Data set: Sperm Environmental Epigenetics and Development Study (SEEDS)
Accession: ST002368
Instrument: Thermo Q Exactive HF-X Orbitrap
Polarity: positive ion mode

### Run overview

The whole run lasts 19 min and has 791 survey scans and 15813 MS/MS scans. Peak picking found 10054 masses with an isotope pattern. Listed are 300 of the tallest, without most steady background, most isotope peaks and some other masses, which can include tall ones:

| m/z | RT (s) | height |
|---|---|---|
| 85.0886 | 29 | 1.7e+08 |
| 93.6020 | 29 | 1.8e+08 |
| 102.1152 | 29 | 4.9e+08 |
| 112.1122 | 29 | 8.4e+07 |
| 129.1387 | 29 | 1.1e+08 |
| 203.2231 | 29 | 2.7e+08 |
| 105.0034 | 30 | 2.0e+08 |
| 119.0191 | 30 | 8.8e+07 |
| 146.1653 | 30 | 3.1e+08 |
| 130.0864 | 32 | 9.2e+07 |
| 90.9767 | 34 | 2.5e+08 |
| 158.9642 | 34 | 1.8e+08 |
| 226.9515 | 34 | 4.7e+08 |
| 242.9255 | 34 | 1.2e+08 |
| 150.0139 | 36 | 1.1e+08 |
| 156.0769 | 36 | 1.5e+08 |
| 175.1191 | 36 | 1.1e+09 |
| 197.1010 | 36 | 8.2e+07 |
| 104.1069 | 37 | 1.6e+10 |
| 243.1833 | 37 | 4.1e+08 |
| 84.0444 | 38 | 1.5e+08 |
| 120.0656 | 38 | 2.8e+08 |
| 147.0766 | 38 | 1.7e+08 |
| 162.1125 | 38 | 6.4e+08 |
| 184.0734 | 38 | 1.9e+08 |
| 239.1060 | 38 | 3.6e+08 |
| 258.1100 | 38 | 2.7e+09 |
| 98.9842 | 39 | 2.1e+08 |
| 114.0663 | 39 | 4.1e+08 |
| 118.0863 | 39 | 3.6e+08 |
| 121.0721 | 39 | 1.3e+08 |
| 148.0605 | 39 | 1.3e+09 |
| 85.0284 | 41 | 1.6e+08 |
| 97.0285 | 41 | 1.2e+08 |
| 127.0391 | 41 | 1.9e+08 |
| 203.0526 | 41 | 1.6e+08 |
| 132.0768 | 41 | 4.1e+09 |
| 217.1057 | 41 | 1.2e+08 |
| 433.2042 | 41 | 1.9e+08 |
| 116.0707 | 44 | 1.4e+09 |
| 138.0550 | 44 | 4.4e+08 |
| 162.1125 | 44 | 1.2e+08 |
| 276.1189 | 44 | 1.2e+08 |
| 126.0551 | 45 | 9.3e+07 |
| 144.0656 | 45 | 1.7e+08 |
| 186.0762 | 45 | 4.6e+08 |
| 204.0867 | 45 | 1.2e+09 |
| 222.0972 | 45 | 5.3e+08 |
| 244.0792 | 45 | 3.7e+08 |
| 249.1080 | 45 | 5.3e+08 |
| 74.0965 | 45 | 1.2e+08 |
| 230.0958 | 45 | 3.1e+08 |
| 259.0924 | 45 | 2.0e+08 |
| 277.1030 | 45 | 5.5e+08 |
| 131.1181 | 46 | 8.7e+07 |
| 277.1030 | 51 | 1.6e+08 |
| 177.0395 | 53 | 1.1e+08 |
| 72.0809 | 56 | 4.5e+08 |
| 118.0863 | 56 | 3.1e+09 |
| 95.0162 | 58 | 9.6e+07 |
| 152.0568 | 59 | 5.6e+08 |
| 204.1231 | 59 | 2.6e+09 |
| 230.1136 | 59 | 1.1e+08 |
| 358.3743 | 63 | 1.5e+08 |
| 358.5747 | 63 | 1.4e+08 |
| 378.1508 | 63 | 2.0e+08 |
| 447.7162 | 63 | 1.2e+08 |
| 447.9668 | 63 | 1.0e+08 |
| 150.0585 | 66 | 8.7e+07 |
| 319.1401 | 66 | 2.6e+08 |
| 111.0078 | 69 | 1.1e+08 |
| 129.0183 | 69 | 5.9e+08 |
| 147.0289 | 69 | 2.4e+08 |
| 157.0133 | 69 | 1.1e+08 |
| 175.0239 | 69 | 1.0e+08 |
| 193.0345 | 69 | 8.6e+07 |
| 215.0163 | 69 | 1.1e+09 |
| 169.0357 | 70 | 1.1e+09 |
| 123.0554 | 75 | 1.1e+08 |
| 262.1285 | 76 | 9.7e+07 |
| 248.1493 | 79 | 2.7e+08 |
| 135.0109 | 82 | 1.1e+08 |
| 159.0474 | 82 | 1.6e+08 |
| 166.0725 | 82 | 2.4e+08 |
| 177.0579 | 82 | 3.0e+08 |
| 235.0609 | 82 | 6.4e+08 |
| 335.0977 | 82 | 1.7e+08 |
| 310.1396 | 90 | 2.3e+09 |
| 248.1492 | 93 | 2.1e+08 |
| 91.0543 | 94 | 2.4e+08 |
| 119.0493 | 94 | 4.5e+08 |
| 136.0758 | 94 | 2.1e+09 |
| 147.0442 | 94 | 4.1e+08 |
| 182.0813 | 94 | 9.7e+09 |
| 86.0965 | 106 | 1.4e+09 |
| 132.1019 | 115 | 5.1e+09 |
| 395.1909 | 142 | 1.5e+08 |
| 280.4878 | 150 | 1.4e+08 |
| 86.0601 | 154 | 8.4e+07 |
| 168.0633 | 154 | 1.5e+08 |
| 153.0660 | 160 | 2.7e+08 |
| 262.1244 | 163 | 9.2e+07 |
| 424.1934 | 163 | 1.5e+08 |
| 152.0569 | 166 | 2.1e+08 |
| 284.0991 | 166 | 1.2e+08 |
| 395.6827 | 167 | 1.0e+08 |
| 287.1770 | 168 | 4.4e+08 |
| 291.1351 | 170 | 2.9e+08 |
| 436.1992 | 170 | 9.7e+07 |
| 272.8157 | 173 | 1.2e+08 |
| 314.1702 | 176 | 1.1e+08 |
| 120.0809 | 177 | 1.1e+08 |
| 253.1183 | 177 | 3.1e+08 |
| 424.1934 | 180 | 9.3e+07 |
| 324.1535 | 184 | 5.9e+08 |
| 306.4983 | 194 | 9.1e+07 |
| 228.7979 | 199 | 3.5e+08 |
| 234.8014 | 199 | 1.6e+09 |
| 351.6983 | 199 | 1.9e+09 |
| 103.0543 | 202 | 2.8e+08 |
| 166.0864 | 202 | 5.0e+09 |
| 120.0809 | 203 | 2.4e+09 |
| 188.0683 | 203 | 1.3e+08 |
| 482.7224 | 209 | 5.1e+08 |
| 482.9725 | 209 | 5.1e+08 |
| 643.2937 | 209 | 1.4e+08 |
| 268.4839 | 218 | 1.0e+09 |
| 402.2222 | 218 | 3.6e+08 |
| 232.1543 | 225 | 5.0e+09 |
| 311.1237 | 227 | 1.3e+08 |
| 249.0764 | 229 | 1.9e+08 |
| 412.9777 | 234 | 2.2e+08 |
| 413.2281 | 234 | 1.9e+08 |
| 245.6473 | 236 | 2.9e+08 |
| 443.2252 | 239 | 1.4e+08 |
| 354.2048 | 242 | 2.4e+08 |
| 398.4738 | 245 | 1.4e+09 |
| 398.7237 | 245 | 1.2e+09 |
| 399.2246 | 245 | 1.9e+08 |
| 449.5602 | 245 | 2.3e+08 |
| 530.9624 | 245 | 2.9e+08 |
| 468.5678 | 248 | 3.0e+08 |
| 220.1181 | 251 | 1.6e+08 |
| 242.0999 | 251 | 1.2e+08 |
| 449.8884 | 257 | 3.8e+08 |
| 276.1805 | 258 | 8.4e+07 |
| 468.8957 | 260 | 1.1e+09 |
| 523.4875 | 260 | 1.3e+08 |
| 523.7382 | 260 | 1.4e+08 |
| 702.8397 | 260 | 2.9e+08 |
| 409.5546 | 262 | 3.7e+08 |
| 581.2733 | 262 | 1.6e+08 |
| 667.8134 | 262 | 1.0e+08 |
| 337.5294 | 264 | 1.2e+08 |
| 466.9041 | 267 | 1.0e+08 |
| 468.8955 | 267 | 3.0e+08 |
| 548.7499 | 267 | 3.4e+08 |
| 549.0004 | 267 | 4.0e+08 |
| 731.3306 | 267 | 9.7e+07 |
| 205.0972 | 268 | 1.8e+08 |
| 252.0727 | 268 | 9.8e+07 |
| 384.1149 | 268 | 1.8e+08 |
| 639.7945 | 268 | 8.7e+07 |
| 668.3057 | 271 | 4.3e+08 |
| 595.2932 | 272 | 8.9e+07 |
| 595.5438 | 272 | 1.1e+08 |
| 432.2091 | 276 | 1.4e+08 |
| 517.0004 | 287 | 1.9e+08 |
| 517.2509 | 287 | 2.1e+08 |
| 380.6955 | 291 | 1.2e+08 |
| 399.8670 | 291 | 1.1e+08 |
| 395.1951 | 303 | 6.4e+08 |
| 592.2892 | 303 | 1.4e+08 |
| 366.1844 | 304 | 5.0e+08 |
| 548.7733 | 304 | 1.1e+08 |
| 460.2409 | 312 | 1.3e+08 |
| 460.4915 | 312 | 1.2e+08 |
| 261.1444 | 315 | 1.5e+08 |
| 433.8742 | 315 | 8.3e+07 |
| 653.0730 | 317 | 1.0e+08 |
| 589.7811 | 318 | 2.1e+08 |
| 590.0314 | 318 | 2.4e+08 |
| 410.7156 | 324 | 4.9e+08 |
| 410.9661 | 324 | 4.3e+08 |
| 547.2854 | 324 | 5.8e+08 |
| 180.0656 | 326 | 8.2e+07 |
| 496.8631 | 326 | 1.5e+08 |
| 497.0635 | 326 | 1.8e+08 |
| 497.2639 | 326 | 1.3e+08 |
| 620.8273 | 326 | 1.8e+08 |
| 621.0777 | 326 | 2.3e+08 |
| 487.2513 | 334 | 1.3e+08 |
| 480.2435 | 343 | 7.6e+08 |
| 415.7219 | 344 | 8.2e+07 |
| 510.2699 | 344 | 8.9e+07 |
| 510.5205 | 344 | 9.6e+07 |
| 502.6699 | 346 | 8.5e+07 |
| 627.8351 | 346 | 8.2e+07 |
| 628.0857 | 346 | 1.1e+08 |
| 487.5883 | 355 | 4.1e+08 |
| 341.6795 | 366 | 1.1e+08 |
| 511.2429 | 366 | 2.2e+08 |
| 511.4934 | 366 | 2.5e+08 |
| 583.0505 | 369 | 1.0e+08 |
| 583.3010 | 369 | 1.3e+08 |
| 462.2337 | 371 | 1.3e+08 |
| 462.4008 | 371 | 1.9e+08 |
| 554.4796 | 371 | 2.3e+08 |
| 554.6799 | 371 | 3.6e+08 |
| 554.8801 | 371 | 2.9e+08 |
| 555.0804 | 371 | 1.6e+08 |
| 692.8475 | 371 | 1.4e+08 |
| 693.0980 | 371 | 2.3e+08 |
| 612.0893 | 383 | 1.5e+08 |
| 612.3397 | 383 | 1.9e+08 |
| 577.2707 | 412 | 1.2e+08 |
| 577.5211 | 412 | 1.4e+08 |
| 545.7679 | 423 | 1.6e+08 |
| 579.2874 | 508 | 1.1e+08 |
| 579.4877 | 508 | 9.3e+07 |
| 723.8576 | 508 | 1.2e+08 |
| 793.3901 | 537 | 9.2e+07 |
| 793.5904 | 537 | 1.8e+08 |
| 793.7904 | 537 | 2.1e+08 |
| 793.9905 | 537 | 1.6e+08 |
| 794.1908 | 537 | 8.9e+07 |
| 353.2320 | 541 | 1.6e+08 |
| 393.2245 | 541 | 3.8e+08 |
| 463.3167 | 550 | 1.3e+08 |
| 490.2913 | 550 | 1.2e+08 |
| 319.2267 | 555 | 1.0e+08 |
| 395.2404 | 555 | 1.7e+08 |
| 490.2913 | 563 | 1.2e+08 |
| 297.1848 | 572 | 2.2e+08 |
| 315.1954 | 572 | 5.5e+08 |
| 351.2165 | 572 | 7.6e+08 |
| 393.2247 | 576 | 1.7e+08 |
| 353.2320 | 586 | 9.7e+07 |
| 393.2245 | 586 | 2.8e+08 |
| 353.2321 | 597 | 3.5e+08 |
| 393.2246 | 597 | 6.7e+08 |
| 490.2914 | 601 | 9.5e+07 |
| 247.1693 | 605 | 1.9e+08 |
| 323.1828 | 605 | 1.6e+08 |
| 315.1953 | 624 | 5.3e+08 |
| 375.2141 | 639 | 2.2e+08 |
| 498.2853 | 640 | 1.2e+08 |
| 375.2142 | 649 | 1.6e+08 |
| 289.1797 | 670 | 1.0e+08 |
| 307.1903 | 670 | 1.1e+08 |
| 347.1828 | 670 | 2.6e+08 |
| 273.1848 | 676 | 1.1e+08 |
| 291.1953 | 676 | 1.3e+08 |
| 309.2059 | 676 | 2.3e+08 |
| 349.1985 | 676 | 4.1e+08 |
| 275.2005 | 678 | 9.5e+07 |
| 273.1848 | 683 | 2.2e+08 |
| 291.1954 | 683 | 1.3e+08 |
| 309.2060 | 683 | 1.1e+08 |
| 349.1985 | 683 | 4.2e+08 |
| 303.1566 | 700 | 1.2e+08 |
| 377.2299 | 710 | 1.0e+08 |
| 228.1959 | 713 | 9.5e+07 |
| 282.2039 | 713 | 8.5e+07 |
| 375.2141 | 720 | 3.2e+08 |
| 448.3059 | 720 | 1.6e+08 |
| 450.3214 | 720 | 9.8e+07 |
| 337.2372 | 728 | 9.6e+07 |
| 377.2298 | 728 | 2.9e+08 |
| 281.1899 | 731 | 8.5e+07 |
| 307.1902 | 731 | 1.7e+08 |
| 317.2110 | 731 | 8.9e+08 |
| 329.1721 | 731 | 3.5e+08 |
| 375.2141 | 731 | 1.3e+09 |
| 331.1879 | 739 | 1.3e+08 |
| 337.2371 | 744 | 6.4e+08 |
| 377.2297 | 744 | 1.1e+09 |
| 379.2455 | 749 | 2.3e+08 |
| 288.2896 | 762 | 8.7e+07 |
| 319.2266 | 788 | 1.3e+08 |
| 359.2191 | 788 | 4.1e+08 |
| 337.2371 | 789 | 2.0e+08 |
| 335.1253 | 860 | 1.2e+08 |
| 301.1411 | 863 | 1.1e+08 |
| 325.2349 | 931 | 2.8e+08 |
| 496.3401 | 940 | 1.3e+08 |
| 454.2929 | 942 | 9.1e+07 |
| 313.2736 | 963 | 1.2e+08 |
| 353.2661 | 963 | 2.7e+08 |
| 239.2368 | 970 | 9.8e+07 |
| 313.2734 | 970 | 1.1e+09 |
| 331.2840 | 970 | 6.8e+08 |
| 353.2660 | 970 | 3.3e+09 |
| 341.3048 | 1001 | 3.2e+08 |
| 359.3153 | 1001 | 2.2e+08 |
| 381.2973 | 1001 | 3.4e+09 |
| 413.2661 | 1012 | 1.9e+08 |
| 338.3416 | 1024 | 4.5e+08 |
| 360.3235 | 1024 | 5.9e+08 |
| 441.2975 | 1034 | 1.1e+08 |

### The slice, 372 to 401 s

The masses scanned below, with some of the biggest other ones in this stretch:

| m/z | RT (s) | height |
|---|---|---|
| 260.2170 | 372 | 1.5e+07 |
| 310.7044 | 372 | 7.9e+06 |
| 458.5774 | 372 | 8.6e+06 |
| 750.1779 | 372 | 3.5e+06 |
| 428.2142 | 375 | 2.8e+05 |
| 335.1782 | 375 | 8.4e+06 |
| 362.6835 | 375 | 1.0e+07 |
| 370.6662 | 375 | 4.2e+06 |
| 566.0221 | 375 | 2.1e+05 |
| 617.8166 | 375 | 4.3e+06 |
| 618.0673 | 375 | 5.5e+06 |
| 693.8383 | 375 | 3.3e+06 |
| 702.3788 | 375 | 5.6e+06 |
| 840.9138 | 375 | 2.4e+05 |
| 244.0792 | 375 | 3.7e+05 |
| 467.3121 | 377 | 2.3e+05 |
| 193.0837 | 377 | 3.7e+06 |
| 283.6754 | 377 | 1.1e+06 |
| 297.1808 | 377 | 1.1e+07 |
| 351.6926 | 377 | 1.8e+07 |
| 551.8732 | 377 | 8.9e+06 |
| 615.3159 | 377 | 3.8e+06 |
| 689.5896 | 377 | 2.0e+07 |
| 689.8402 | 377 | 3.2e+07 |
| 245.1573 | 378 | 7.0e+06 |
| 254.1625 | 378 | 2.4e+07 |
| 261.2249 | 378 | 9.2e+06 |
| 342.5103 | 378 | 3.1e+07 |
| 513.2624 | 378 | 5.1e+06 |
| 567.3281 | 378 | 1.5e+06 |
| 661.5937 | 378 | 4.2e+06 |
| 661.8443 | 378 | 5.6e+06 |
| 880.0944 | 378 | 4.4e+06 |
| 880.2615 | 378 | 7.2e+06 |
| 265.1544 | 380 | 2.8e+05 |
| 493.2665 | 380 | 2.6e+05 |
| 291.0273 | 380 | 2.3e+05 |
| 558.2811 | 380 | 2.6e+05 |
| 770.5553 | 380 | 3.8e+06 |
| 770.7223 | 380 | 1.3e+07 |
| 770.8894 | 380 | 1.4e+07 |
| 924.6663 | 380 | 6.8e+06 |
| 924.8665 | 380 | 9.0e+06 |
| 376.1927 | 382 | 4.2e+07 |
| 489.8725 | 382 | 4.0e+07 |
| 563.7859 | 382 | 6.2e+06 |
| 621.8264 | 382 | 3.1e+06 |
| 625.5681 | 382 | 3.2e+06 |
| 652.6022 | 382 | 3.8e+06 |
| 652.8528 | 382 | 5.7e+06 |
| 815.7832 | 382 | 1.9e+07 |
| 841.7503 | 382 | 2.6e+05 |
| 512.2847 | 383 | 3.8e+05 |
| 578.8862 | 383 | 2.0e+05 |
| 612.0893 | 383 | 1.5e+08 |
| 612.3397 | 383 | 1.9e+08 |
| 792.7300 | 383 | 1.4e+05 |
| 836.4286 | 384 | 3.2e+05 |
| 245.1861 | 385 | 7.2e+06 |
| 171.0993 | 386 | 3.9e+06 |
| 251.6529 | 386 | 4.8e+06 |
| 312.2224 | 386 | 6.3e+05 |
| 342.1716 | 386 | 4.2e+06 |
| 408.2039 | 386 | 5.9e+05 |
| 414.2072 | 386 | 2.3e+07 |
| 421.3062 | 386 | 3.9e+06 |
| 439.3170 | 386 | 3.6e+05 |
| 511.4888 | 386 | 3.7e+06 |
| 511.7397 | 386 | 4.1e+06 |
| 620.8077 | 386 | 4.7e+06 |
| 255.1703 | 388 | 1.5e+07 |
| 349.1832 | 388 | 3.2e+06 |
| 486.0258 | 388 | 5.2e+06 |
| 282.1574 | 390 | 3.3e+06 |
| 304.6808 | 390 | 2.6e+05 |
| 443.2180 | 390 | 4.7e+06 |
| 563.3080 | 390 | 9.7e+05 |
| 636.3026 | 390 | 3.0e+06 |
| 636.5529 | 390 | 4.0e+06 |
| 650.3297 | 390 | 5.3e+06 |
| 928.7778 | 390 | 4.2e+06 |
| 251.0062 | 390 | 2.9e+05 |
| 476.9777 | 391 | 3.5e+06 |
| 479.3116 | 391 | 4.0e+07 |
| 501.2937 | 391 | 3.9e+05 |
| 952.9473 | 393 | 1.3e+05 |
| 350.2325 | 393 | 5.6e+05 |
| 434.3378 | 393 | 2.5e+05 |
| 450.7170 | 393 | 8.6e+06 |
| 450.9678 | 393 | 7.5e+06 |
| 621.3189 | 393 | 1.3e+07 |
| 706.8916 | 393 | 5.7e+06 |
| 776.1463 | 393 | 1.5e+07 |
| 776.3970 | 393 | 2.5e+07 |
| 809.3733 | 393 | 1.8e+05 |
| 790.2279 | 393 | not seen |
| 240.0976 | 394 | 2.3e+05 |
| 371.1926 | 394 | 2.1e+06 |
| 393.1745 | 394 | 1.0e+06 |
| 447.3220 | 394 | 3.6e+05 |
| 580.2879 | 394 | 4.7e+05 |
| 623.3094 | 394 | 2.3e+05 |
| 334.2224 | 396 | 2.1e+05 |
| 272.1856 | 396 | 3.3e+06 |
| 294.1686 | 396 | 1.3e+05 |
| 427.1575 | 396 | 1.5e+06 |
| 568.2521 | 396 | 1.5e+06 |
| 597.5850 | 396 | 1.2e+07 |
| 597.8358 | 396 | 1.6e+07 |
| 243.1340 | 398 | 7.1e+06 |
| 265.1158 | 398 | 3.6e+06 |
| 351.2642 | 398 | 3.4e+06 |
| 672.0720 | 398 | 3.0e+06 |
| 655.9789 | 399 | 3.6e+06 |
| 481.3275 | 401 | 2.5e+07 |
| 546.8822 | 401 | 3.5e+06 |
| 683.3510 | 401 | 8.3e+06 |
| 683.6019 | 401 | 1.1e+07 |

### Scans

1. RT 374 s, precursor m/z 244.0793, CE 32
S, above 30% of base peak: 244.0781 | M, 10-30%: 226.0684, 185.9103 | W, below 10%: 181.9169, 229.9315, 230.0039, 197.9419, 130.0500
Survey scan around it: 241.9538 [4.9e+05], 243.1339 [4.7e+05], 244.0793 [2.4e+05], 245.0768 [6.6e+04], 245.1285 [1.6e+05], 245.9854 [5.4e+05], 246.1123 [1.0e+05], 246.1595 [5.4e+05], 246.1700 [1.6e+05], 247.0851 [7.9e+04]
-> Tentatively N-acetylglucosamine, CC(=O)NC1C(O)OC(CO)C(O)C1O or a related isomer (C8H15NO6, [M+Na]+).

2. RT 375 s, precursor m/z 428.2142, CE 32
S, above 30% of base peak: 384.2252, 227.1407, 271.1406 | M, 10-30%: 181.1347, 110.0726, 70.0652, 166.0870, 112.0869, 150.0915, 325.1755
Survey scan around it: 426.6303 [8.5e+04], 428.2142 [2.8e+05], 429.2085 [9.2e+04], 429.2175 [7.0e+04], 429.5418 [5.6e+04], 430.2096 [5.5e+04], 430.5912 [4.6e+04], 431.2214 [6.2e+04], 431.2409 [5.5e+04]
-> Losses from the precursor: CO2 to 384.2252. Small ions: 166.0870 C9H12NO2+, 150.0915 C9H12NO+, 112.0869 C5H10N3+, 70.0652 C4H8N+. Commonly read as 70.0652 (proline immonium), though other structures fit. Formula: undetermined. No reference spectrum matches.

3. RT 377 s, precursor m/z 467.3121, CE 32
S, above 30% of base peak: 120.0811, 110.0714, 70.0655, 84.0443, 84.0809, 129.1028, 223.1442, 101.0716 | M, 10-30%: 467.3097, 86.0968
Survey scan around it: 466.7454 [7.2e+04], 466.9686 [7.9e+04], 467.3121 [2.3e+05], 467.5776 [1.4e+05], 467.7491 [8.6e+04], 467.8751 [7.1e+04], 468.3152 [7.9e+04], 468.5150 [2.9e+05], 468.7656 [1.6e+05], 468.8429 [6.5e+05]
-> Best ion formula, uncertain: C25H43N2O6+. A better scan would help confirm this. The spectrum may be mixed.
Assigned peaks:
70.0655 = C4H8N+
84.0443 = C4H6NO+
84.0809 = C5H10N+
86.0968 = C5H12N+
101.0716 = C4H9N2O+
120.0811 = C8H10N+
129.1028 = C6H13N2O+
223.1442 = C12H19N2O2+
467.3097 = C25H43N2O6+ precursor

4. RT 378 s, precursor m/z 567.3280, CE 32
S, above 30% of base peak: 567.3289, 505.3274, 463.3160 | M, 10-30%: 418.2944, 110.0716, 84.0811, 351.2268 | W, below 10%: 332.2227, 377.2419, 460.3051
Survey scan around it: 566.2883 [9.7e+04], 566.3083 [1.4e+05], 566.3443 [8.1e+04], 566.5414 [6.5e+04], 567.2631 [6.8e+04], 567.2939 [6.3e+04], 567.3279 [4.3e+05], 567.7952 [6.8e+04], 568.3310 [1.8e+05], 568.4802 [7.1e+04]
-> Small ions: 110.0716 C5H8N3+, 84.0811 C5H10N+. Commonly read as 110.0716 (histidine immonium), 84.0811 (lysine or pipecolate immonium), though other structures fit. Formula: undetermined. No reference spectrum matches.

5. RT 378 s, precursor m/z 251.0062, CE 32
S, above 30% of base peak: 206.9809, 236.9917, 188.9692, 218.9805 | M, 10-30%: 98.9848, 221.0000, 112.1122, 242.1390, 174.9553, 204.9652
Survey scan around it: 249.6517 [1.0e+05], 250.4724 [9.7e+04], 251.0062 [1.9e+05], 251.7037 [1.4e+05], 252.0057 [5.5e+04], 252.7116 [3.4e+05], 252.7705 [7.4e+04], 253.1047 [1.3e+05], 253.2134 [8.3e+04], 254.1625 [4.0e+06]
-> Reads as inorganic or metal-containing ion. The spectrum may be mixed.

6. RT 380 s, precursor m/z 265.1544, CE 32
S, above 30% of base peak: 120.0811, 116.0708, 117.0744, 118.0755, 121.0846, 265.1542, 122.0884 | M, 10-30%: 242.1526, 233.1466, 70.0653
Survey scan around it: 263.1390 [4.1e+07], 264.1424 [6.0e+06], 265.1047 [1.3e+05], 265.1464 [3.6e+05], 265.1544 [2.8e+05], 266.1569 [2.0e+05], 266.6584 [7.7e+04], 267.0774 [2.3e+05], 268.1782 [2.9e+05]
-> Small ions: 120.0811 C8H10N+, 116.0708 C5H10NO2+, 70.0653 C4H8N+. Commonly read as 120.0811 (phenylalanine immonium), 70.0653 (proline immonium), though other structures fit. Formula: undetermined. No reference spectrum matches. The spectrum may be mixed.

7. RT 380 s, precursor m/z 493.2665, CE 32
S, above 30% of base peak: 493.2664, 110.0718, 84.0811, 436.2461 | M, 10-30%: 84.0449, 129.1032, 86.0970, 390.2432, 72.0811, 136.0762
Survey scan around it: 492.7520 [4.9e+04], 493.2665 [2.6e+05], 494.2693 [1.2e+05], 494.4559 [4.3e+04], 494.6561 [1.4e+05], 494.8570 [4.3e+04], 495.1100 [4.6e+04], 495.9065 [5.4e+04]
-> Small ions: 136.0762 C8H10NO+, 110.0718 C5H8N3+, 86.0970 C5H12N+, 84.0811 C5H10N+, 84.0449 C4H6NO+, 72.0811 C4H10N+. Commonly read as 136.0762 (tyrosine immonium), 110.0718 (histidine immonium), 86.0970 (leucine or isoleucine immonium), though other structures fit. Formula: undetermined. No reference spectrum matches.

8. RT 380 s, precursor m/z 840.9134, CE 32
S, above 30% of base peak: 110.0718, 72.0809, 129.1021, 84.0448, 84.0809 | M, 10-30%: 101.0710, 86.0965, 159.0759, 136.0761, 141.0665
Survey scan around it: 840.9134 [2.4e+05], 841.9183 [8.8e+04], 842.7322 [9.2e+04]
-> Small ions: 141.0665 C6H9N2O2+, 136.0761 C8H10NO+, 129.1021 C6H13N2O+, 110.0718 C5H8N3+, 101.0710 C4H9N2O+, 86.0965 C5H12N+, 84.0809 C5H10N+, 84.0448 C4H6NO+, 72.0809 C4H10N+. Commonly read as 136.0761 (tyrosine immonium), 110.0718 (histidine immonium), 86.0965 (leucine or isoleucine immonium), though other structures fit. Formula: undetermined. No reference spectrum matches.

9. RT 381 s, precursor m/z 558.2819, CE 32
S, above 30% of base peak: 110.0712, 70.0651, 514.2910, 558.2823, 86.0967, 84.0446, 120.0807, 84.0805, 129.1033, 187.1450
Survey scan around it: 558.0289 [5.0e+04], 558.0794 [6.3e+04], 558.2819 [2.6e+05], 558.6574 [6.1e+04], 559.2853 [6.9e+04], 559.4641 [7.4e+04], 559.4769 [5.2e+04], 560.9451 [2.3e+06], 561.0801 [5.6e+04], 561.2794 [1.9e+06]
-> Small ions: 120.0807 C8H10N+, 110.0712 C5H8N3+, 86.0967 C5H12N+, 84.0805 C5H10N+, 84.0446 C4H6NO+, 70.0651 C4H8N+. Commonly read as 120.0807 (phenylalanine immonium), 110.0712 (histidine immonium), 86.0967 (leucine or isoleucine immonium), though other structures fit. Formula: undetermined. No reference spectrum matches.

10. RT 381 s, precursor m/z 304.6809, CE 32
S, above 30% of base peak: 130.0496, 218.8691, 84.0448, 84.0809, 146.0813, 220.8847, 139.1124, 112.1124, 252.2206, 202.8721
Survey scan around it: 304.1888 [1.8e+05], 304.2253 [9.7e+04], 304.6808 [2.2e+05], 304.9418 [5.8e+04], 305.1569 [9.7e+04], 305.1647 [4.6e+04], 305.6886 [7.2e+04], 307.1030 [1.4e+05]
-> Small ions: 84.0809 C5H10N+, 84.0448 C4H6NO+. Commonly read as 84.0809 (lysine or pipecolate immonium), 84.0448 (glutamate or glutamine fragment), though other structures fit. Formula: undetermined. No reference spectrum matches. The spectrum may be mixed.

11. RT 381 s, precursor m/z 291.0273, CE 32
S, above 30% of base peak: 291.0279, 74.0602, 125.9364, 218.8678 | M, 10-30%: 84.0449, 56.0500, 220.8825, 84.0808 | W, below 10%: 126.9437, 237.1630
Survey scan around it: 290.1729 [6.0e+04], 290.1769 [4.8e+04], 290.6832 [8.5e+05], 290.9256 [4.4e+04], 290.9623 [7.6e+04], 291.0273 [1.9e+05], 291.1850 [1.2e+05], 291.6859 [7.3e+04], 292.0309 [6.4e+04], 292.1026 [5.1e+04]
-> Small ions: 84.0808 C5H10N+, 84.0449 C4H6NO+, 74.0602 C3H8NO+, 56.0500 C3H6N+. Commonly read as 84.0808 (lysine or pipecolate immonium), 84.0449 (glutamate or glutamine fragment), though other structures fit. Formula: undetermined. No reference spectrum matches. The spectrum may be mixed.

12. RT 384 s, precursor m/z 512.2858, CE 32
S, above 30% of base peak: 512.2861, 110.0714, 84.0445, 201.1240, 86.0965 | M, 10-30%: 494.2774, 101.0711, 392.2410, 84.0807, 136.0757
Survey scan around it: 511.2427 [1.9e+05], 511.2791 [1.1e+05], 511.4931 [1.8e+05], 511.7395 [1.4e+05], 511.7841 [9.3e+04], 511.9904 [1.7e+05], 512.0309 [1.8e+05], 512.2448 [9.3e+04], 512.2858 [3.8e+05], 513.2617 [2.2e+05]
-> Small ions: 136.0757 C8H10NO+, 110.0714 C5H8N3+, 101.0711 C4H9N2O+, 86.0965 C5H12N+, 84.0807 C5H10N+, 84.0445 C4H6NO+. Commonly read as 136.0757 (tyrosine immonium), 110.0714 (histidine immonium), 86.0965 (leucine or isoleucine immonium), though other structures fit. Formula candidates: C27H38N5O5+, score 0.09. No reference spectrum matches. The spectrum may be mixed.

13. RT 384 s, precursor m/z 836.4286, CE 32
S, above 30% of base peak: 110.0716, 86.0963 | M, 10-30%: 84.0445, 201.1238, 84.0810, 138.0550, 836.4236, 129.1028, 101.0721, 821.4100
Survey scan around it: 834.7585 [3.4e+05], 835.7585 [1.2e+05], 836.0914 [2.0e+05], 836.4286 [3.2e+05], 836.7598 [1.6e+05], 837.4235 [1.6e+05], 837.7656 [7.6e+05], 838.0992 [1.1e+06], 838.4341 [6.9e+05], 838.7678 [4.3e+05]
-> Small ions: 138.0550 C7H8NO2+, 129.1028 C6H13N2O+, 110.0716 C5H8N3+, 86.0963 C5H12N+, 84.0810 C5H10N+, 84.0445 C4H6NO+. Commonly read as 110.0716 (histidine immonium), 86.0963 (leucine or isoleucine immonium), 84.0810 (lysine or pipecolate immonium), though other structures fit. Formula: undetermined. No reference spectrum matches. The spectrum may be mixed.

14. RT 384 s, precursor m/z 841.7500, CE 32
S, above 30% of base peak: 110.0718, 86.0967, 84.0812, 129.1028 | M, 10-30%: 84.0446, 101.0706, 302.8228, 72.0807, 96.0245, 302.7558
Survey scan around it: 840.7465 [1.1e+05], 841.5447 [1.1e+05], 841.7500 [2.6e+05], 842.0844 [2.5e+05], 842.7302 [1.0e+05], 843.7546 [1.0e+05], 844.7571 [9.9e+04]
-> Small ions: 129.1028 C6H13N2O+, 110.0718 C5H8N3+, 101.0706 C4H9N2O+, 86.0967 C5H12N+, 84.0812 C5H10N+, 84.0446 C4H6NO+, 72.0807 C4H10N+. Commonly read as 110.0718 (histidine immonium), 86.0967 (leucine or isoleucine immonium), 84.0812 (lysine or pipecolate immonium), though other structures fit. Formula: undetermined. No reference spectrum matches. The spectrum may be mixed.

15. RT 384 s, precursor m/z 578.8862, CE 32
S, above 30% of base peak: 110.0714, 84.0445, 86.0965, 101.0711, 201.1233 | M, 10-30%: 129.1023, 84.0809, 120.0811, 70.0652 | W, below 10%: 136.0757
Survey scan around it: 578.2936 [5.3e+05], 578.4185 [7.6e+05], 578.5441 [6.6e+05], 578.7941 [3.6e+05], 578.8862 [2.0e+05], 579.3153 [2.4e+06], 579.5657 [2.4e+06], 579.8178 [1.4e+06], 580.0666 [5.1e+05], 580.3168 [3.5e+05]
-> Small ions: 136.0757 C8H10NO+, 129.1023 C6H13N2O+, 120.0811 C8H10N+, 110.0714 C5H8N3+, 101.0711 C4H9N2O+, 86.0965 C5H12N+, 84.0809 C5H10N+, 84.0445 C4H6NO+, 70.0652 C4H8N+. Commonly read as 110.0714 (histidine immonium), 86.0965 (leucine or isoleucine immonium), 84.0809 (lysine or pipecolate immonium), though other structures fit. Formula: undetermined. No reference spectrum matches. The spectrum may be mixed.

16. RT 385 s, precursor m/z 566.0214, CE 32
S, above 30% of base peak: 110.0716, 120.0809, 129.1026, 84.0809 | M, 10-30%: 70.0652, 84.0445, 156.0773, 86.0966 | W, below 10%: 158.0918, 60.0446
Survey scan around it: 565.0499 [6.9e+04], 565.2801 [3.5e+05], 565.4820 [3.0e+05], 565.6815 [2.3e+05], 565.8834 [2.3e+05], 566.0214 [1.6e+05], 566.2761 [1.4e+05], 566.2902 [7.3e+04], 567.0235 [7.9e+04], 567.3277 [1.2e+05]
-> Small ions: 156.0773 C6H10N3O2+, 129.1026 C6H13N2O+, 120.0809 C8H10N+, 110.0716 C5H8N3+, 86.0966 C5H12N+, 84.0809 C5H10N+, 84.0445 C4H6NO+, 70.0652 C4H8N+, 60.0446 C2H6NO+. Commonly read as 120.0809 (phenylalanine immonium), 110.0716 (histidine immonium), 84.0809 (lysine or pipecolate immonium), though other structures fit. Formula: undetermined. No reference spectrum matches. The spectrum may be mixed.

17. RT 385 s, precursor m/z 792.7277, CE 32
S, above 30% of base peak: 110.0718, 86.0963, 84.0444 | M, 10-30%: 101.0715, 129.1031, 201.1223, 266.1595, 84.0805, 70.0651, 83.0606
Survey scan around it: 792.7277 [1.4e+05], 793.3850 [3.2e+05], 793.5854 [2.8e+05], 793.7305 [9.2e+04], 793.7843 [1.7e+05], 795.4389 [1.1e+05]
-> Small ions: 110.0718 C5H8N3+, 101.0715 C4H9N2O+, 86.0963 C5H12N+, 84.0805 C5H10N+, 84.0444 C4H6NO+, 83.0606 C4H7N2+, 70.0651 C4H8N+. Commonly read as 110.0718 (histidine immonium), 86.0963 (leucine or isoleucine immonium), 84.0444 (glutamate or glutamine fragment), though other structures fit. Formula: undetermined. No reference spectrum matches. The spectrum may be mixed.

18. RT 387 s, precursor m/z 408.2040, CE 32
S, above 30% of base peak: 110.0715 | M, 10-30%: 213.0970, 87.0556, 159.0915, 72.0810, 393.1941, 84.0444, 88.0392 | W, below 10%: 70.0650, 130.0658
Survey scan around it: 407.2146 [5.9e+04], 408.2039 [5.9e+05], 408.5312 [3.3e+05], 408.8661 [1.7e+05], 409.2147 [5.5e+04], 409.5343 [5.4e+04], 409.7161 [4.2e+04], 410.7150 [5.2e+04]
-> Small ions: 159.0915 C10H11N2+, 130.0658 C9H8N+, 110.0715 C5H8N3+, 88.0392 C3H6NO2+, 87.0556 C3H7N2O+, 84.0444 C4H6NO+, 72.0810 C4H10N+, 70.0650 C4H8N+. Commonly read as 159.0915 (tryptophan immonium), 110.0715 (histidine immonium), though other structures fit. Formula: undetermined. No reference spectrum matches.

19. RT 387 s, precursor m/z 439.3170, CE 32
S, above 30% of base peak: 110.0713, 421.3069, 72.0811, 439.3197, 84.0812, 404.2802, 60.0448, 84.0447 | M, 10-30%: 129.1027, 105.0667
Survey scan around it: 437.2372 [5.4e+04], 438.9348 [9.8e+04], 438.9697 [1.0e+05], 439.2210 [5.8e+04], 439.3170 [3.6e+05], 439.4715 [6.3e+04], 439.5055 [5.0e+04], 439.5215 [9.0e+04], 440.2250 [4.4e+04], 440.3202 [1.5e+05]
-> Best ion formula, uncertain: C24H43N2O5+. The spectrum may be mixed.
Assigned peaks:
60.0448 = C2H6NO+
72.0811 = C4H10N+
84.0447 = C4H6NO+
84.0812 = C5H10N+
105.0667 = C3H9N2O2+
129.1027 = C6H13N2O+
404.2802 = C24H38NO4+ (loss of H2O + NH3)
421.3069 = C24H41N2O4+ (loss of H2O)
439.3197 = C24H43N2O5+ precursor

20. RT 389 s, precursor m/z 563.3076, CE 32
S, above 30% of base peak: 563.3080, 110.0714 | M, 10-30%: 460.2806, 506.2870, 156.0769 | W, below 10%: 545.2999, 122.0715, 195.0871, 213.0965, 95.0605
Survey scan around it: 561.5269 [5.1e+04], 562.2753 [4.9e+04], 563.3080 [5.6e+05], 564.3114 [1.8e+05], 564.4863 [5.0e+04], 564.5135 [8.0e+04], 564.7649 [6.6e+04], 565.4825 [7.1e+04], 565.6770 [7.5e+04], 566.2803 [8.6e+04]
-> Formula candidates: C28H43N4O8+, score 0.65. The first would be C28H42N4O8 as [M+H]+. Assuming C28H43N4O8+: assigned ions: 506.2870 C26H40N3O7+, 460.2806 C25H38N3O5+, 213.0965 C7H17O7+, 156.0769 C6H10N3O2+, 122.0715 C6H8N3+, 110.0714 C5H8N3+, 95.0605 C5H7N2+. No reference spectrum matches.

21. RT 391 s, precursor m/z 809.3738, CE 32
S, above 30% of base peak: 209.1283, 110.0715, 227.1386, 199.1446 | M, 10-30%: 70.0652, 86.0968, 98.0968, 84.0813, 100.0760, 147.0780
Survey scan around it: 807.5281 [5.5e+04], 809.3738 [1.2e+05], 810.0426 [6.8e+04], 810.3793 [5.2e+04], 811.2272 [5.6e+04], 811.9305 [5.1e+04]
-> Small ions: 110.0715 C5H8N3+, 100.0760 C5H10NO+, 98.0968 C6H12N+, 86.0968 C5H12N+, 84.0813 C5H10N+, 70.0652 C4H8N+. Commonly read as 110.0715 (histidine immonium), 86.0968 (leucine or isoleucine immonium), 84.0813 (lysine or pipecolate immonium), though other structures fit. Formula: undetermined. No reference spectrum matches.

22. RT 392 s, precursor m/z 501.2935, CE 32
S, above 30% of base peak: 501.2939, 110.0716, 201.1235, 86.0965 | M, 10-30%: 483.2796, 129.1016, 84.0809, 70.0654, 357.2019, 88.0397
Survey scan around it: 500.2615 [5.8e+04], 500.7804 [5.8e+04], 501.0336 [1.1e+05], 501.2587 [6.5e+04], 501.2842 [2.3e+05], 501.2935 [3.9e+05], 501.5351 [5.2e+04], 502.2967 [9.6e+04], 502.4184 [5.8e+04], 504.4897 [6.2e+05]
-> Ion formula C26H42N2NaO6+; adduct and structure open. This ion alone may not settle the call. The spectrum may be mixed.
Assigned peaks:
70.0654 = C4H8N+
84.0809 = C5H10N+
86.0965 = C5H12N+
88.0397 = C3H6NO2+
129.1016 = C6H13N2O+
201.1235 = C9H17N2O3+
357.2019 = C17H29N2O6+
501.2939 = C26H42N2NaO6+ precursor

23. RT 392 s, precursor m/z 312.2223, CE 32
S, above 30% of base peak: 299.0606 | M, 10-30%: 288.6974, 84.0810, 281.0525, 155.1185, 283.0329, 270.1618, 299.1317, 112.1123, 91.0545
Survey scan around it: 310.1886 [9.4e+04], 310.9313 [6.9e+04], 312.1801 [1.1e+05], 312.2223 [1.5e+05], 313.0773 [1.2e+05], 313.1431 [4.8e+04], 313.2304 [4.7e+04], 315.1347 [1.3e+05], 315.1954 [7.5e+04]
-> Small ions: 112.1123 C7H14N+, 91.0545 C7H7+, 84.0810 C5H10N+. Commonly read as 84.0810 (lysine or pipecolate immonium), though other structures fit. Formula: undetermined. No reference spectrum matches.

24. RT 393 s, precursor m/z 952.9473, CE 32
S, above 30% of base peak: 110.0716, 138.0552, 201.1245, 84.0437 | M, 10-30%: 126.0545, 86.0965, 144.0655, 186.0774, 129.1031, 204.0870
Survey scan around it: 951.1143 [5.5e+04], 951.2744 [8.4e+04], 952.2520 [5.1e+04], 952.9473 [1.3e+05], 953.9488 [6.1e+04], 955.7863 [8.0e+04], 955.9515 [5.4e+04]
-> Small ions: 144.0655 C6H10NO3+, 138.0552 C7H8NO2+, 110.0716 C5H8N3+, 86.0965 C5H12N+. Commonly read as 110.0716 (histidine immonium), 86.0965 (leucine or isoleucine immonium), though other structures fit. Formula: undetermined. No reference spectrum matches.

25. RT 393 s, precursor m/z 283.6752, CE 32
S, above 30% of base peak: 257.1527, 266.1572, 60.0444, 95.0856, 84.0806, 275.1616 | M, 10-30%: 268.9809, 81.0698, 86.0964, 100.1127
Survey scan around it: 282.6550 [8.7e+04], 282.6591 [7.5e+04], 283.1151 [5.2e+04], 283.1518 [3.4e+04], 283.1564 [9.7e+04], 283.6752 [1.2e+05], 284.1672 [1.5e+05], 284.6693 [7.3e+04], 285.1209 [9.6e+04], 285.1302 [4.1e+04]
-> Small ions: 81.0698 C6H9+, 60.0444 C2H6NO+. Formula: undetermined. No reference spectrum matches. The spectrum may be mixed.

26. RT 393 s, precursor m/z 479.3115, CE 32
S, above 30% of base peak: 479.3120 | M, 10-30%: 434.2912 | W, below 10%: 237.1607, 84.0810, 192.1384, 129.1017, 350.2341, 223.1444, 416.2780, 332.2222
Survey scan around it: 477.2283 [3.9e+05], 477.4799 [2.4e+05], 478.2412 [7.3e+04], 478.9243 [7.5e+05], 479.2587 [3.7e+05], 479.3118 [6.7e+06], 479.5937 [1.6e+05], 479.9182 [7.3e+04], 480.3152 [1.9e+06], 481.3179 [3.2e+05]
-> Ion formula C26H43N2O6+; adduct and structure open. Class: Carboxylic acids and derivatives.
Assigned peaks:
84.0810 = C5H10N+
129.1017 = C6H13N2O+
192.1384 = C12H18NO+
223.1444 = C12H19N2O2+
237.1607 = C13H21N2O2+
332.2222 = C20H30NO3+
350.2341 = C20H32NO4+
434.2912 = C25H40NO5+ (loss of CH3NO)
479.3120 = C26H43N2O6+ precursor

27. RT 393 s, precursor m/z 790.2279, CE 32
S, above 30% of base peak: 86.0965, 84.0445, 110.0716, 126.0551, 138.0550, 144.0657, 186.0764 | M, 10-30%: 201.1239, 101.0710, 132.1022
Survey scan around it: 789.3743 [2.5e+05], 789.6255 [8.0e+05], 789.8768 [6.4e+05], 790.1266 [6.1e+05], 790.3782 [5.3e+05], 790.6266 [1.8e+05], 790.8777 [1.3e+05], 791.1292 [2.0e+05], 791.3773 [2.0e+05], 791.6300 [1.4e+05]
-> Best ion formula, uncertain: C26H48NO24S+.
Chance of each structure for C26H47NO24S [M+H]+:
CC(=O)NC1C(OC2C(O)C(CO)OC(OC(C(O)CO)C(O)C(O)CO)C2O)OC(COS(=O)(=O)O)C(OC2OC(CO)C(O)C(O)C2O)C1O (14%)
not listed (86%)
Assigned peaks:
84.0445 = C4H6NO+
86.0965 = C5H12N+
126.0551 = C6H8NO2+
132.1022 = C6H14NO2+
138.0550 = C7H8NO2+
144.0657 = C6H10NO3+
186.0764 = C8H12NO4+

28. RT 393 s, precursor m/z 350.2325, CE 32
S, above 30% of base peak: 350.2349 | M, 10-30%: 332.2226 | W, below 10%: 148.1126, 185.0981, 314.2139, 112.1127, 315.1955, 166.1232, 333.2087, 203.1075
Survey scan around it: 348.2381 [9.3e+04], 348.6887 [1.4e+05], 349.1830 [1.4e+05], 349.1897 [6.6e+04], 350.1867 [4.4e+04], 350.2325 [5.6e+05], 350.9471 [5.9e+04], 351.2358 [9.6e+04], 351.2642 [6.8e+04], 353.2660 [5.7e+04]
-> Ion formula C20H32NO4+; adduct and structure open.
Assigned peaks:
112.1127 = C7H14N+
148.1126 = C10H14N+
166.1232 = C10H16NO+
203.1075 = C13H15O2+
315.1955 = C20H27O3+ (loss of H2O + NH3)
332.2226 = C20H30NO3+ (loss of H2O)
350.2349 = C20H32NO4+ precursor

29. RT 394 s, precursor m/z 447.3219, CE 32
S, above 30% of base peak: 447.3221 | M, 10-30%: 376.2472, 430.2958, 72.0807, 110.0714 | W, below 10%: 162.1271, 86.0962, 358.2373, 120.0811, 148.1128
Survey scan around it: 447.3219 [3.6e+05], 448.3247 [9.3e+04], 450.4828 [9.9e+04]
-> Losses from the precursor: NH3 to 430.2958. Small ions: 148.1128 C10H14N+, 120.0811 C8H10N+, 110.0714 C5H8N3+, 86.0962 C5H12N+, 72.0807 C4H10N+. Commonly read as 120.0811 (phenylalanine immonium), 110.0714 (histidine immonium), 86.0962 (leucine or isoleucine immonium), though other structures fit. Formula: undetermined. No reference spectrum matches.

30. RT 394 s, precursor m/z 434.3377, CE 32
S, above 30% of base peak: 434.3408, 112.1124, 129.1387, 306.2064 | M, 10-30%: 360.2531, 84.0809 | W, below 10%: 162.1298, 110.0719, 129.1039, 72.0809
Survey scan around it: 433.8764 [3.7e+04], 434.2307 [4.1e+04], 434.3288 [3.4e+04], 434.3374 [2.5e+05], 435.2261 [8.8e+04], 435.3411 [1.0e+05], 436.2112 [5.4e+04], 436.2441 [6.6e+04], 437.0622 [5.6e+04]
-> Best ion formula, uncertain: C25H44N3O3+.
Assigned peaks:
72.0809 = C4H10N+
84.0809 = C5H10N+
110.0719 = C5H8N3+
112.1124 = C7H14N+
129.1387 = C7H17N2+
306.2064 = C18H28NO3+
360.2531 = C22H34NO3+ (loss of C3H10N2)
434.3408 = C25H44N3O3+ precursor

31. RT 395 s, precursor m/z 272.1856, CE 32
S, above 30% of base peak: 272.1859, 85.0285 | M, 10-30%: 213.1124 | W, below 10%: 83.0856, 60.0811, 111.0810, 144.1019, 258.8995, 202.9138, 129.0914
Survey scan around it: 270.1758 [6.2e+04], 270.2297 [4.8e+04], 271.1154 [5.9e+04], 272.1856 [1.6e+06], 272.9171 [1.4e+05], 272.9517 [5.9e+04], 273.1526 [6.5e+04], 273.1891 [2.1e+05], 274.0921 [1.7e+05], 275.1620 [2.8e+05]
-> Fragments are those of a acylcarnitine. Mass fits CAR 7:1, C14H25NO4, as [M+H]+. The chain is known only by its carbons and double bonds.
Assigned peaks:
60.0811 = C3H10N+
83.0856 = C6H11+
85.0285 = C4H5O2+
111.0810 = C7H11O+
213.1124 = C11H17O4+ (loss of C3H9N)
272.1859 = C14H26NO4+ precursor

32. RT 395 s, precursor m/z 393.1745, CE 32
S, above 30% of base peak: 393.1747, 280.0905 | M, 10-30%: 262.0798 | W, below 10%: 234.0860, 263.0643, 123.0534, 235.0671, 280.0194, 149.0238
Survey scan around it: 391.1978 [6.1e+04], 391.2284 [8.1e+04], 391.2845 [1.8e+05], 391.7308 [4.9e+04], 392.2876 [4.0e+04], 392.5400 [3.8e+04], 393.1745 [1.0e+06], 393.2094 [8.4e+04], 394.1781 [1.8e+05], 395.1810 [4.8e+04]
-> C16H26N4NaO6+; most likely C16H26N4O6 as [M+Na]+. No structure assigned.
Chance of each structure for C16H26N4O6 [M+Na]+:
CCC(C)C(NC(=O)C(CCC(N)=O)NC(=O)C1CCC(=O)N1)C(=O)O (in silico) (7%)
CC(C)CC(NC(=O)C(CCC(N)=O)NC(=O)C1CCC(=O)N1)C(=O)O (in silico) (3%)
not listed (90%)
Assigned peaks:
123.0534 = C4H8N2NaO+
234.0860 = C9H13N3NaO3+
235.0671 = C6H11N4O6+
262.0798 = C10H13N3NaO4+
263.0643 = C10H12N2NaO5+
280.0905 = C10H15N3NaO5+
393.1747 = C16H26N4NaO6+ precursor

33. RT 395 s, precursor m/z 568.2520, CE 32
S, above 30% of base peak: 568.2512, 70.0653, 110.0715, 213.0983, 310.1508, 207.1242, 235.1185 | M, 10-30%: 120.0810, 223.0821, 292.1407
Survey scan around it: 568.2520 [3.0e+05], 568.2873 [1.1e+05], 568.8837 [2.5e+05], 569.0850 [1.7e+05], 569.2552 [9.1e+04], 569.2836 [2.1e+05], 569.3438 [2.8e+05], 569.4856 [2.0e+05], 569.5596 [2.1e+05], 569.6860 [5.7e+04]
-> C27H34N7O7+; most likely C27H33N7O7 as [M+H]+. No structure assigned.
Chance of each structure for C27H33N7O7 [M+H]+:
O=C(O)CNC(=O)C(Cc1cnc[nH]1)NC(=O)C1CCCN1C(=O)C(Cc1ccccc1)NC(=O)C1CCC(=O)N1 (in silico) (22%)
not listed (78%)
Assigned peaks:
70.0653 = C4H8N+
110.0715 = C5H8N3+
120.0810 = C8H10N+
207.1242 = C10H15N4O+
213.0983 = C8H13N4O3+
292.1407 = C13H18N5O3+
310.1508 = C13H20N5O4+
568.2512 = C27H34N7O7+ precursor

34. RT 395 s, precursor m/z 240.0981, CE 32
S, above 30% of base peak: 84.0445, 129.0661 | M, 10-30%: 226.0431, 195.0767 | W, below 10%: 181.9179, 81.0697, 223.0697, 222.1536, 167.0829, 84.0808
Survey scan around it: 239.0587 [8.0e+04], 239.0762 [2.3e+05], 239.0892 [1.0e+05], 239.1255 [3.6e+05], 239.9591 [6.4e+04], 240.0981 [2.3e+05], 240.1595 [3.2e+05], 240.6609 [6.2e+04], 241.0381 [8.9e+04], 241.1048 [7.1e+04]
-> Best ion formula, uncertain: C10H14N3O4+. The spectrum may be mixed.
Assigned peaks:
81.0697 = C6H9+
84.0445 = C4H6NO+
84.0808 = C5H10N+
129.0661 = C5H9N2O2+
195.0767 = C9H11N2O3+ (loss of CH3NO)

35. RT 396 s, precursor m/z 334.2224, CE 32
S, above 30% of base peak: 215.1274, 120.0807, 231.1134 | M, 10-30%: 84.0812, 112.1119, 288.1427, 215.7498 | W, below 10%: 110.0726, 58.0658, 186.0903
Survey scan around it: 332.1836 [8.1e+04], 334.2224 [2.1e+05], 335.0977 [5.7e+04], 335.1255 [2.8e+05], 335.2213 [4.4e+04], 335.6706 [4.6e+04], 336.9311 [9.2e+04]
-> Small ions: 120.0807 C8H10N+, 112.1119 C7H14N+, 84.0812 C5H10N+. Commonly read as 120.0807 (phenylalanine immonium), 84.0812 (lysine or pipecolate immonium), though other structures fit. Formula: undetermined. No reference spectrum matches.

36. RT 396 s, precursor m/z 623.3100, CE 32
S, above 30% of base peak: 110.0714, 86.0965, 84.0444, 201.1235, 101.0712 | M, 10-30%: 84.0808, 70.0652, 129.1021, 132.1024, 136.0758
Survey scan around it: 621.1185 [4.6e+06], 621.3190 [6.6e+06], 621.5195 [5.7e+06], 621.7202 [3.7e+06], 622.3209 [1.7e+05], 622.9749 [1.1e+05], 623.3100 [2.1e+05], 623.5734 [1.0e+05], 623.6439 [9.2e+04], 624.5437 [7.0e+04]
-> Small ions: 136.0758 C8H10NO+, 132.1024 C6H14NO2+, 129.1021 C6H13N2O+, 110.0714 C5H8N3+, 101.0712 C4H9N2O+, 86.0965 C5H12N+, 84.0808 C5H10N+, 84.0444 C4H6NO+, 70.0652 C4H8N+. Commonly read as 110.0714 (histidine immonium), 86.0965 (leucine or isoleucine immonium), 84.0808 (lysine or pipecolate immonium), though other structures fit. Formula: undetermined. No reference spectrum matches. The spectrum may be mixed.

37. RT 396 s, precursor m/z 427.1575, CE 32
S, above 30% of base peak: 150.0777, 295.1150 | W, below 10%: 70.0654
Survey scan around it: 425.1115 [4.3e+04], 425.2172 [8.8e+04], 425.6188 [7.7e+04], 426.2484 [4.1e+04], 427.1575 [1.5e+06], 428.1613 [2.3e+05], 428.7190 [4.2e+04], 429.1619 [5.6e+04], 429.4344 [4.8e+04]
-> Tentatively CC(O)C(NC(=O)N(C)c1ncnc2c1ncn2C1OC(CO)C(O)C1O)C(=O)O (C16H22N6O8, [M+H]+). Class: Purine nucleosides.
Chance of each structure for C16H22N6O8 [M+H]+:
CC(O)C(NC(=O)N(C)c1ncnc2c1ncn2C1OC(CO)C(O)C1O)C(=O)O (68%)
CN(C(=O)NC1OCC(O)C1O)c1ncnc2c1ncn2C1OC(CO)C(O)C1O (4%)
CC(O)C(NC(=O)N(C)c1ncnc2c1ncn2C1(CO)OCC(O)C1O)C(=O)O (3%)
not listed (25%)
Assigned peaks:
150.0777 = C6H8N5+
295.1150 = C11H15N6O4+

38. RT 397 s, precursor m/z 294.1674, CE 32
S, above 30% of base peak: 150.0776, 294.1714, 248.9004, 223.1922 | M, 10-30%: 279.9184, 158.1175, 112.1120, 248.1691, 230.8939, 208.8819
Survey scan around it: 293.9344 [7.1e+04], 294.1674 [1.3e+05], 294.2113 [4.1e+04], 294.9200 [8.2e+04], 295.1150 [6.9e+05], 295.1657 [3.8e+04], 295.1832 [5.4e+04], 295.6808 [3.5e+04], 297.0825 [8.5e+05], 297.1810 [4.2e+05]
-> Elutes with scan 31, and together they fit one molecule, C14H25NO4, as [M+H]+ there and [M+Na]+ here. So this ion is probably C14H25NNaO4+.

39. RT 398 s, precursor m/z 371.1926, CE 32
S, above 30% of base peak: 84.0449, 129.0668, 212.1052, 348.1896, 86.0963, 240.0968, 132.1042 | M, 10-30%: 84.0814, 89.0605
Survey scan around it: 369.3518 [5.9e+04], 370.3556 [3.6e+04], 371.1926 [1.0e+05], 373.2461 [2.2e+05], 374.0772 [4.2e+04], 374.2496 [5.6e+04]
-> Appears at about the same time as scan 32, and the two masses fit one molecule, C16H26N4O6, as [M+Na]+ there and [M+H]+ here. That would make the ion C16H27N4O6+.
Chance of each structure for C16H26N4O6 [M+H]+:
CC(C)CC(NC(=O)C(CCC(N)=O)NC(=O)C1CCC(=O)N1)C(=O)O (in silico) (9%)
CCC(C)C(NC(=O)C(CCC(N)=O)NC(=O)C1CCC(=O)N1)C(=O)O (in silico) (3%)
not listed (88%)
Assigned peaks:
84.0449 = C4H6NO+
84.0814 = C5H10N+
86.0963 = C5H12N+
89.0605 = C4H9O2+
129.0668 = C5H9N2O2+
212.1052 = C11H16O4+•

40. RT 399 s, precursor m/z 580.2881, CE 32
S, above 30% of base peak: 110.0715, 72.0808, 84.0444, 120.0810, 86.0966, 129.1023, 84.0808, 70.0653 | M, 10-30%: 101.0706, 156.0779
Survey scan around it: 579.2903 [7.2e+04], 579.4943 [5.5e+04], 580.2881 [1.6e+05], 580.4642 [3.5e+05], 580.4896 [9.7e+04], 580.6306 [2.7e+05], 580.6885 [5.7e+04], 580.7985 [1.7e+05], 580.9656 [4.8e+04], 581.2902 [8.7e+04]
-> Small ions: 129.1023 C6H13N2O+, 120.0810 C8H10N+, 110.0715 C5H8N3+, 101.0706 C4H9N2O+, 86.0966 C5H12N+, 84.0808 C5H10N+, 84.0444 C4H6NO+, 72.0808 C4H10N+, 70.0653 C4H8N+. Commonly read as 120.0810 (phenylalanine immonium), 110.0715 (histidine immonium), 86.0966 (leucine or isoleucine immonium), though other structures fit. Formula: undetermined. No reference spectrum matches. The spectrum may be mixed.

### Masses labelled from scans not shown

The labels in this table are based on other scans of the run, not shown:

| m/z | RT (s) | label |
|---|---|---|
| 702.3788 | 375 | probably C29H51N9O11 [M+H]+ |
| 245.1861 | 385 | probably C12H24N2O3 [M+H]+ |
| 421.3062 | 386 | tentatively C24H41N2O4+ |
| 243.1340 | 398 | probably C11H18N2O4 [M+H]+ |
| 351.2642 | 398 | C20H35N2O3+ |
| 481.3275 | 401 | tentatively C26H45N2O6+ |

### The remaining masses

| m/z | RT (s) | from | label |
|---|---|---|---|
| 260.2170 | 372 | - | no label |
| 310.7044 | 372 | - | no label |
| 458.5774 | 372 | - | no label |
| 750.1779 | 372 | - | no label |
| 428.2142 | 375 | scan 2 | no label |
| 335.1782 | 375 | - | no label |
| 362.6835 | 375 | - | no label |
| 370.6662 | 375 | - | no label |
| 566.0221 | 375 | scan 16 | no label |
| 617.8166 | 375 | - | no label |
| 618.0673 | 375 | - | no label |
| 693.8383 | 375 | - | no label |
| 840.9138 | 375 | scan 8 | no label |
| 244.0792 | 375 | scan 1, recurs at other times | tentatively N-acetylglucosamine or an isomer, C8H15NO6 [M+Na]+ (perhaps background, or a peak's tail) |
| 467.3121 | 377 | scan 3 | tentatively C25H43N2O6+ (the spectrum may be mixed) |
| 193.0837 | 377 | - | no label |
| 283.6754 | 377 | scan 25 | no label |
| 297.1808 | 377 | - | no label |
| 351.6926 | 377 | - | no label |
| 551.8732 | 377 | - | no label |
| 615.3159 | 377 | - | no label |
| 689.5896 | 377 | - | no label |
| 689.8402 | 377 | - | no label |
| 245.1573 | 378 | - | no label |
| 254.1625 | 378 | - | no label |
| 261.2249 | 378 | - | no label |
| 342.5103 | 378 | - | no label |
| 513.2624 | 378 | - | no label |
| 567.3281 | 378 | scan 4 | no label |
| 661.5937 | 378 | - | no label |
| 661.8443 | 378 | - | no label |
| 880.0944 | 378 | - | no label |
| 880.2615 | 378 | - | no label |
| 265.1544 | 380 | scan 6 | no label |
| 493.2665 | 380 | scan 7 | no label |
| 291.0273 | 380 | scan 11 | no label |
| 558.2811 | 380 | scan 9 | no label |
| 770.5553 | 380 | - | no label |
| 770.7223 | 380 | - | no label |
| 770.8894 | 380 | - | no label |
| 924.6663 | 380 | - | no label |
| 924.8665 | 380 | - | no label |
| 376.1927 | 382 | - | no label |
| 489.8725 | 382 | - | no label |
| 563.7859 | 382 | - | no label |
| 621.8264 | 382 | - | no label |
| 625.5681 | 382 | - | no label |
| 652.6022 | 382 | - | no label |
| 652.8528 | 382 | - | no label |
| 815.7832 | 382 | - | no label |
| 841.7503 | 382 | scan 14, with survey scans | probably an isotope peak of 841.4168 |
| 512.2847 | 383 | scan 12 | no label |
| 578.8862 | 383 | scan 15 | no label |
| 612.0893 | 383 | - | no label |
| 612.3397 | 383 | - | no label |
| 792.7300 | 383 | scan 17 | no label |
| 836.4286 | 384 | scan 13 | no label |
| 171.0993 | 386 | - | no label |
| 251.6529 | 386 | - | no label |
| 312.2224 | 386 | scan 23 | no label |
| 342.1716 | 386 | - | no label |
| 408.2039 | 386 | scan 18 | no label |
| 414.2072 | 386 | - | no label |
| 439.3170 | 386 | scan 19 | tentatively C24H43N2O5+ (the spectrum may be mixed) |
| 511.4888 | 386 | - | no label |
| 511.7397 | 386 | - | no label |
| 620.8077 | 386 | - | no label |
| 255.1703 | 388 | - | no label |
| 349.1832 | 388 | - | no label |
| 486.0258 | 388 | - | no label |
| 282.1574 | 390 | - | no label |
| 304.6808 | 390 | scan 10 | no label |
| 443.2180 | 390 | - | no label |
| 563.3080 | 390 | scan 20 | no label |
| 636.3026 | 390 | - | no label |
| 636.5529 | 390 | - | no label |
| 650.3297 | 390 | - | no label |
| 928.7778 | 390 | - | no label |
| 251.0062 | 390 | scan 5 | probably an inorganic or metal-containing ion |
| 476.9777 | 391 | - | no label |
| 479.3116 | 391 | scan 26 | C26H43N2O6+ |
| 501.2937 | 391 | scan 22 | probably C26H42N2NaO6+ (the spectrum may be mixed) |
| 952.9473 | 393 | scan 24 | no label |
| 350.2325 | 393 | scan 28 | C20H32NO4+ |
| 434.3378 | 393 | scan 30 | tentatively C25H44N3O3+ |
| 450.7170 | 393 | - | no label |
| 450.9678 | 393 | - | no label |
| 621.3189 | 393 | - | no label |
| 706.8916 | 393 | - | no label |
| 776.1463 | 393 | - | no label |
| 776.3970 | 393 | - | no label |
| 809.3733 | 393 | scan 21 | no label |
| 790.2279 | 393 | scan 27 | tentatively C26H48NO24S+ (not in the survey scan, so doubtful) |
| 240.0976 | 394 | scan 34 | tentatively C10H14N3O4+ (the spectrum may be mixed) |
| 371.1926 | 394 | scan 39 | probably C16H26N4O6 [M+H]+ |
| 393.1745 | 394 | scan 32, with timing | probably [M+Na]+ of the molecule that gives 371.1926 (C16H26N4O6) |
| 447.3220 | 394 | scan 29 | no label |
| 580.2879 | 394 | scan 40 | no label |
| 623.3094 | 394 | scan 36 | no label |
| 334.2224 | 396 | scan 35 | no label |
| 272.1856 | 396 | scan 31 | CAR 7:1, C14H25NO4 [M+H]+ |
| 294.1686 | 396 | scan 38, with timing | probably [M+Na]+ of the molecule that gives 272.1856 (CAR 7:1) |
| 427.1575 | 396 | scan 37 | tentatively CC(O)C(NC(=O)N(C)c1ncnc2c1ncn2C1OC(CO)C(O)C1O)C(=O)O, C16H22N6O8 [M+H]+ |
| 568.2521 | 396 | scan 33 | probably C27H33N7O7 [M+H]+ |
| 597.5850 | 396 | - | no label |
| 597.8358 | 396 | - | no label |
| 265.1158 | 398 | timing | probably [M+Na]+ of the molecule that gives 243.1340 (C11H18N2O4) |
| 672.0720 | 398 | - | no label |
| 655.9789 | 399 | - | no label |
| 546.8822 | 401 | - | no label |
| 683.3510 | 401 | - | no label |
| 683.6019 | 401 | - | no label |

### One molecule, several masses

- At 394 s, 2 masses probably come from one molecule, C16H26N4O6: 371.1926 [M+H]+ and 393.1745 [M+Na]+.
- At 396 s, 2 masses probably come from one molecule, CAR 7:1 (C14H25NO4): 272.1856 [M+H]+ and 294.1686 [M+Na]+.
- At 398 s, 2 masses probably come from one molecule, C11H18N2O4: 243.1340 [M+H]+ and 265.1158 [M+Na]+.